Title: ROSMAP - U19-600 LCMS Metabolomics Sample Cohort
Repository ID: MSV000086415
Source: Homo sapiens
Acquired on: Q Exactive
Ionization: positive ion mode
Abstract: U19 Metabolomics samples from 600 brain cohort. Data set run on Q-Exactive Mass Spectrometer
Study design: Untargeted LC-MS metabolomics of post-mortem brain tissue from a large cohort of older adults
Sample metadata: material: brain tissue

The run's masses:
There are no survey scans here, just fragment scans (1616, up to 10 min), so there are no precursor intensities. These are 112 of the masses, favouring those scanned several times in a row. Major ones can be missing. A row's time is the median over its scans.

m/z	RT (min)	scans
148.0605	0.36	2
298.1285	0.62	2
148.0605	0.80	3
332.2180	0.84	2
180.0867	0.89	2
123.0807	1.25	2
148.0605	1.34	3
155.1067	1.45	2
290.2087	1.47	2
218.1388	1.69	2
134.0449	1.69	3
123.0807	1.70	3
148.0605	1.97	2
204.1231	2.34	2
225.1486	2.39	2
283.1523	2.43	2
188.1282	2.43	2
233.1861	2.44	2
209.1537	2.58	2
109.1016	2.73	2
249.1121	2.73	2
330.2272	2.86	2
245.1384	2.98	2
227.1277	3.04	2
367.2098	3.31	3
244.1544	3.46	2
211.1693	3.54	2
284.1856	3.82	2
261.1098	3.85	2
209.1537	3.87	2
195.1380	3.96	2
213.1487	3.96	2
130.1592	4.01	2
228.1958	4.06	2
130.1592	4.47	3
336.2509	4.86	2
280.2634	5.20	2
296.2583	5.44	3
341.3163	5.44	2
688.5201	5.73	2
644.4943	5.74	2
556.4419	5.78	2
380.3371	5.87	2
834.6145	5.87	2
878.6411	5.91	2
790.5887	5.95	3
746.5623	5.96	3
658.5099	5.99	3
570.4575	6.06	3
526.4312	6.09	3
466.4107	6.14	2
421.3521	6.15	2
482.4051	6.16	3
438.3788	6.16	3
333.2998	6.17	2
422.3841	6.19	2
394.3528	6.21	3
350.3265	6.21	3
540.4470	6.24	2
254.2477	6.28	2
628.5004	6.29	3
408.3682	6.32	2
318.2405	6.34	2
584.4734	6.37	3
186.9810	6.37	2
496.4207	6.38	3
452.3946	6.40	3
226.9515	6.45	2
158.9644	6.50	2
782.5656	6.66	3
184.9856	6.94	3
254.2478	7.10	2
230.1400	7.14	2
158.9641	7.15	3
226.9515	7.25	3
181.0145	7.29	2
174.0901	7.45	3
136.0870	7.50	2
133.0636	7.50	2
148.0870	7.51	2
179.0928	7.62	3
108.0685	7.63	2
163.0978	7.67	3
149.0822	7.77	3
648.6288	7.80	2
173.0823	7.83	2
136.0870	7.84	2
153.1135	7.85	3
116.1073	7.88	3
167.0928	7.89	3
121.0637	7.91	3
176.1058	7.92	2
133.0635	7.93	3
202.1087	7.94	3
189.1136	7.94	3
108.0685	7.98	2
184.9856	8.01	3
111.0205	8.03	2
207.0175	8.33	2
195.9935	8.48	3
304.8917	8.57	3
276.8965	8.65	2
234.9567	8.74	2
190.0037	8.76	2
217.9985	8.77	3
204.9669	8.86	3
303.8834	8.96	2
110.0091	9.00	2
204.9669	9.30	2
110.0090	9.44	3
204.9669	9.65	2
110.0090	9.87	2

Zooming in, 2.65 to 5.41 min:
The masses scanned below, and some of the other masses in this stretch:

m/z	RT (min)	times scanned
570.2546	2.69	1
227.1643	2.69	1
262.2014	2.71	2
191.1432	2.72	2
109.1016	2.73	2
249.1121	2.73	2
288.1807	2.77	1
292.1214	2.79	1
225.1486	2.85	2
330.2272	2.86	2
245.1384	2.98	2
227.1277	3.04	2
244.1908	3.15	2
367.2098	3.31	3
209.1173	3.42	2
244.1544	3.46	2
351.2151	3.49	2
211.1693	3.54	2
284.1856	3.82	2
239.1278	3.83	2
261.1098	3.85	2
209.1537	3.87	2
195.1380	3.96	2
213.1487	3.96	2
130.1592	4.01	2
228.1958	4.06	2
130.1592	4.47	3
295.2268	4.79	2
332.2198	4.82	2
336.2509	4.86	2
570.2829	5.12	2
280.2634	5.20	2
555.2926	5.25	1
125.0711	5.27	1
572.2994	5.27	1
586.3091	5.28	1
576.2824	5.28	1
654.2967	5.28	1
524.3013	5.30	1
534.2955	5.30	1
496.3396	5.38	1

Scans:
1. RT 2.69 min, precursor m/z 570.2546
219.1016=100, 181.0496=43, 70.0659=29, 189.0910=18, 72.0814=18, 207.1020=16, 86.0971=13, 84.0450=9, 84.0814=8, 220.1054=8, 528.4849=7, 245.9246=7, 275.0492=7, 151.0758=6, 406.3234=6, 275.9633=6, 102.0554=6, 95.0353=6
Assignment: The ion is C27H40NO12+. Estimated probability 0.97.
Peak formulas, by exact mass:
219.1016: C13H15O3+
207.1020: C12H15O3+
189.0910: C12H13O2+
181.0496: C9H9O4+
151.0758: C9H11O2+

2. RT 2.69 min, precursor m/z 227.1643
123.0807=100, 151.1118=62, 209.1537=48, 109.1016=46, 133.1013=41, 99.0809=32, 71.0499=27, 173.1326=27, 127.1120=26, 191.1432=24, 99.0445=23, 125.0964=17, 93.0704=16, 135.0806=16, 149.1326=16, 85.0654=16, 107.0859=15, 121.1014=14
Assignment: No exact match. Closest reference: 7-methylidene-10-oxo-4-propan-2-ylundec-5-enoic acid, C=C(C=CC(CCC(=O)O)C(C)C)CCC(C)=O ([M+H]+ 253.1798), shifted by -26.0157 (-C2H2). 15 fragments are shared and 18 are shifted. Formula C13H22O3, [M+H]+. The formula is firmer than the structure.
Peak formulas, by exact mass:
209.1537: C13H21O2+
191.1432: C13H19O+
173.1326: C13H17+
151.1118: C10H15O+
149.1326: C11H17+
133.1013: C10H13+
127.1120: C8H15O+
123.0807: C8H11O+
121.1014: C9H13+
109.1016: C8H13+
107.0859: C8H11+
99.0445: C5H7O2+
93.0704: C7H9+
85.0654: C5H9O+
71.0499: C4H7O+

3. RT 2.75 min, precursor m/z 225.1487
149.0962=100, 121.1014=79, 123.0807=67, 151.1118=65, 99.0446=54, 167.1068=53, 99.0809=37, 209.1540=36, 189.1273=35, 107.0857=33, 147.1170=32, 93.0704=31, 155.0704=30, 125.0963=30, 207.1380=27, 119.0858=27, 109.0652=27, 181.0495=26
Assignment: The ion is C13H21O3+. Estimated probability 1.00.
Peak formulas, by exact mass:
207.1380: C13H19O2+
189.1273: C13H17O+
167.1068: C10H15O2+
155.0704: C8H11O3+
151.1118: C10H15O+
149.0962: C10H13O+
147.1170: C11H15+
125.0963: C8H13O+
123.0807: C8H11O+
121.1014: C9H13+
119.0858: C9H11+
109.0652: C7H9O+
107.0857: C8H11+
99.0809: C6H11O+
99.0446: C5H7O2+
93.0704: C7H9+

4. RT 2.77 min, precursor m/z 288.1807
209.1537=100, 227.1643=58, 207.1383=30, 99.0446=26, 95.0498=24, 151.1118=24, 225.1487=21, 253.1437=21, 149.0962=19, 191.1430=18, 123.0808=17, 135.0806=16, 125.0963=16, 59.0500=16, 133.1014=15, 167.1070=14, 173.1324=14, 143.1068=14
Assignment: The ion is C14H26NO5+. Estimated probability 0.97.
Peak formulas, by exact mass:
253.1437: C14H21O4+
227.1643: C13H23O3+
225.1487: C13H21O3+
209.1537: C13H21O2+
207.1383: C13H19O2+
191.1430: C13H19O+
173.1324: C13H17+
167.1070: C10H15O2+
151.1118: C10H15O+
149.0962: C10H13O+
143.1068: C8H15O2+
135.0806: C9H11O+
133.1014: C10H13+
125.0963: C8H13O+
123.0808: C8H11O+
99.0446: C5H7O2+
95.0498: C6H7O+
59.0500: C3H7O+

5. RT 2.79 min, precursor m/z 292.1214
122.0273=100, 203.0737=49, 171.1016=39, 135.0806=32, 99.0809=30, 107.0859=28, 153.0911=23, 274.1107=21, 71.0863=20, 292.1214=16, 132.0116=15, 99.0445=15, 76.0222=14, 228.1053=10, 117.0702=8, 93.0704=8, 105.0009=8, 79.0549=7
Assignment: Likely formula C12H21NO5S ([M+H]+, ion C12H22NO5S+). Estimated probability 0.99. Class: Carboxylic acids and derivatives.
Peak formulas, by exact mass:
292.1214: C12H22NO5S+ precursor
274.1107: C12H20NO4S+
228.1053: C11H18NO2S+
203.0737: C9H15O3S+
171.1016: C9H15O3+
153.0911: C9H13O2+
135.0806: C9H11O+
132.0116: C4H6NO2S+
122.0273: C3H8NO2S+
117.0702: C9H9+
107.0859: C8H11+
105.0009: C3H5O2S+
99.0809: C6H11O+
99.0445: C5H7O2+
93.0704: C7H9+
79.0549: C6H7+
76.0222: C2H6NS+
71.0863: C5H11+

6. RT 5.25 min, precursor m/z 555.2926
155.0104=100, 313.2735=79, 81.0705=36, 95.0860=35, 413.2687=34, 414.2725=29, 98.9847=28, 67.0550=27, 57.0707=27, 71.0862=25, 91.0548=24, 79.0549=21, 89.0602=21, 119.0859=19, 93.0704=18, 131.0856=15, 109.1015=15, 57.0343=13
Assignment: Ion formula probably C25H48O11P+. Another ion of the same compound would help confirm this. Estimated probability 0.88.
Peak formulas, by exact mass:
313.2735: C19H37O3+
155.0104: C3H8O5P+
131.0856: C10H11+
119.0859: C9H11+
109.1015: C8H13+
98.9847: H4O4P+
95.0860: C7H11+
93.0704: C7H9+
91.0548: C7H7+
89.0602: C4H9O2+
81.0705: C6H9+
79.0549: C6H7+
71.0862: C5H11+
67.0550: C5H7+
57.0707: C4H9+
57.0343: C3H5O+

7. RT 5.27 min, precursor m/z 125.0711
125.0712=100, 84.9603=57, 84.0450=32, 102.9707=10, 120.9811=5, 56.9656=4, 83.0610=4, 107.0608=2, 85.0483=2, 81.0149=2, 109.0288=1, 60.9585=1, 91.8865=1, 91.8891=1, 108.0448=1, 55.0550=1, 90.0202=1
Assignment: Ion formula probably C6H9N2O+.

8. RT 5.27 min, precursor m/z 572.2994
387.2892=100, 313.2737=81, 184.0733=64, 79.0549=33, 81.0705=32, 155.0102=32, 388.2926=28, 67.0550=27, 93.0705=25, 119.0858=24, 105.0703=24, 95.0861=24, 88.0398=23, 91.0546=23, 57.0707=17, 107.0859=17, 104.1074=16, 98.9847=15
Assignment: Likely the lipid LPS 22:5 (C28H46NO9P, [M+H]+). A better scan would help confirm this. Estimated probability 0.84.
Peak formulas, by exact mass:
387.2892: C25H39O3+
313.2737: C19H37O3+
184.0733: C5H15NO4P+
155.0102: C3H8O5P+
119.0858: C9H11+
107.0859: C8H11+
105.0703: C8H9+
104.1074: C5H14NO+
98.9847: H4O4P+
95.0861: C7H11+
93.0705: C7H9+
91.0546: C7H7+
88.0398: C3H6NO2+
81.0705: C6H9+
79.0549: C6H7+
67.0550: C5H7+
57.0707: C4H9+

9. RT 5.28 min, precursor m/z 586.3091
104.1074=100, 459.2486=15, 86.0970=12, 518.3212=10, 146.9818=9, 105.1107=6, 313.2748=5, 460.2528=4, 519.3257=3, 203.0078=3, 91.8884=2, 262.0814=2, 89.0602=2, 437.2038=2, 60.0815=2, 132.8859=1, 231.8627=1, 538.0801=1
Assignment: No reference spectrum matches. Formula: undetermined. By mass alone: 104.1074 C5H14NO+, 86.0970 C5H12N+. Possible markers: 104.1074 (choline).

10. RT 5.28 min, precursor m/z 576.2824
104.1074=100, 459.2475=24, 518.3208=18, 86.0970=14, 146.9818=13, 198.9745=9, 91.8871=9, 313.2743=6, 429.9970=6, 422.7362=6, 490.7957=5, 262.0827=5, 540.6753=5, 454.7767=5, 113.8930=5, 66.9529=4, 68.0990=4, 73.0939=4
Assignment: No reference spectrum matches. Formula: undetermined. By mass alone: 104.1074 C5H14NO+, 86.0970 C5H12N+. Possible markers: 104.1074 (choline).

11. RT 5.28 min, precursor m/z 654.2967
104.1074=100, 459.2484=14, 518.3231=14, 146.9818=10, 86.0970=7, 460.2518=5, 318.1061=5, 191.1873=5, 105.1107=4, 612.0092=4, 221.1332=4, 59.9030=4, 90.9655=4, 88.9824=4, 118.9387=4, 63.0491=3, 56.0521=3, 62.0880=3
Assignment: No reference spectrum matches. Formula: undetermined. By mass alone: 104.1074 C5H14NO+, 86.0970 C5H12N+. Possible markers: 104.1074 (choline).

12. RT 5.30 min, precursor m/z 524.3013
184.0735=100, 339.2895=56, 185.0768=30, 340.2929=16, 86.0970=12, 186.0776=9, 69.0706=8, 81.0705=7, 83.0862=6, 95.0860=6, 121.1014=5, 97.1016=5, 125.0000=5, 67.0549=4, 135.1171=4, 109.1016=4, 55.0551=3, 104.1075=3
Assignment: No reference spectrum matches. Formula: undetermined. By mass alone: 121.1014 C9H13+, 97.1016 C7H13+, 95.0860 C7H11+, 86.0970 C5H12N+, 83.0862 C6H11+, 81.0705 C6H9+.

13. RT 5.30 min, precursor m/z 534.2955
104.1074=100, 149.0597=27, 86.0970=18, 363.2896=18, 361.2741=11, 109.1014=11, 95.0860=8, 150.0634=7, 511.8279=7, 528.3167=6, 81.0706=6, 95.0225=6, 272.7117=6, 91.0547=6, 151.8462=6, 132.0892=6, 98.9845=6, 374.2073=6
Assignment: Likely the lipid LPC 16:0 (C24H50NO7P, [M+K]+). Another ion of the same compound would help confirm this. Estimated probability 0.80.
Peak formulas, by exact mass:
363.2896: C23H39O3+
361.2741: C23H37O3+
149.0597: C9H9O2+
109.1014: C8H13+
104.1074: C5H14NO+
95.0860: C7H11+
91.0547: C7H7+
86.0970: C5H12N+
81.0706: C6H9+

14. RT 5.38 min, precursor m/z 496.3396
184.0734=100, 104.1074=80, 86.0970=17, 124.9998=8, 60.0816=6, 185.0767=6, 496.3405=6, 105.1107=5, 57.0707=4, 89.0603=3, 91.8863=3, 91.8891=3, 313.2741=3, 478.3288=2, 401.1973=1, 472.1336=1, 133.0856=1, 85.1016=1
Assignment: Elutes with scan 13, and the two masses fit one molecule, C24H50NO7P, as [M+K]+ there and [M+H]+ here. LPC 16:0, C24H50NO7P, [M+H]+; lysophosphatidylcholine by its class-specific fragments. The spectrum gives chain length, not branching or attachment site.
Peak formulas, by exact mass:
496.3405: C24H51NO7P+ precursor
184.0734: C5H15NO4P+
124.9998: C2H6O4P+
104.1074: C5H14NO+
86.0970: C5H12N+
60.0816: C3H10N+

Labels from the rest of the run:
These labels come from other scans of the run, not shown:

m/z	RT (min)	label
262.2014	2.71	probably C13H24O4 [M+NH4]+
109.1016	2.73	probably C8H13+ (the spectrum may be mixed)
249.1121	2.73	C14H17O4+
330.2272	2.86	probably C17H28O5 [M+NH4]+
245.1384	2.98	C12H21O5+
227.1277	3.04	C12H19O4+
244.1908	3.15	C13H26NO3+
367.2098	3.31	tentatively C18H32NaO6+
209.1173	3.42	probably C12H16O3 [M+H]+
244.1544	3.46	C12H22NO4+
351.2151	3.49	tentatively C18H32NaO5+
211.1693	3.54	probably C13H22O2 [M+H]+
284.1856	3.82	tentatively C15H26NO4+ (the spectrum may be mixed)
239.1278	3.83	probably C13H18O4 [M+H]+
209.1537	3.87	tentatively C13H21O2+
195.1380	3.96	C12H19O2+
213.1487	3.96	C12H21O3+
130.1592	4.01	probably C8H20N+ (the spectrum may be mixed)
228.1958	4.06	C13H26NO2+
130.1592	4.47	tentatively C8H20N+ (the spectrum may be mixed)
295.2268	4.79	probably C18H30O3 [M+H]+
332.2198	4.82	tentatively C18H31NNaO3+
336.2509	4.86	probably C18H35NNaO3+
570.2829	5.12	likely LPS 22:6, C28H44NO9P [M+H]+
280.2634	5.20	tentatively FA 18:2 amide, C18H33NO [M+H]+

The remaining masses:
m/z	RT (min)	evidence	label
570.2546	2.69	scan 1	C27H40NO12+
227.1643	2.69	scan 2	probably C13H22O3 [M+H]+
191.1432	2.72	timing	probably [M+H-2H2O]+ of the molecule that gives 227.1643 (C13H22O3)
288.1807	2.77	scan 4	C14H26NO5+
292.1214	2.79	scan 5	probably C12H21NO5S [M+H]+
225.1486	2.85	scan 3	C13H21O3+
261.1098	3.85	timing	probably [M+Na]+ of the molecule that gives 239.1278 (C13H18O4)
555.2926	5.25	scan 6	tentatively C25H48O11P+
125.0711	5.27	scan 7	tentatively C6H9N2O+
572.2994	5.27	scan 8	likely LPS 22:5, C28H46NO9P [M+H]+
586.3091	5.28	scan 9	unknown
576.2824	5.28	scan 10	unknown
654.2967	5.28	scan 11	unknown
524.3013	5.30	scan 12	unknown
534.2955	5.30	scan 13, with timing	probably [M+K]+ of the molecule that gives 496.3396 (LPC 16:0)
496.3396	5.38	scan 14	LPC 16:0, C24H50NO7P [M+H]+

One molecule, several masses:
- At 2.69 min, 2 masses probably come from one molecule, C13H22O3: 227.1643 [M+H]+ and 191.1432 [M+H-2H2O]+.
- At 3.83 min, 2 masses probably come from one molecule, C13H18O4: 239.1278 [M+H]+ and 261.1098 [M+Na]+.
- At 5.38 min, 2 masses probably come from one molecule, LPC 16:0 (C24H50NO7P): 496.3396 [M+H]+ and 534.2955 [M+K]+.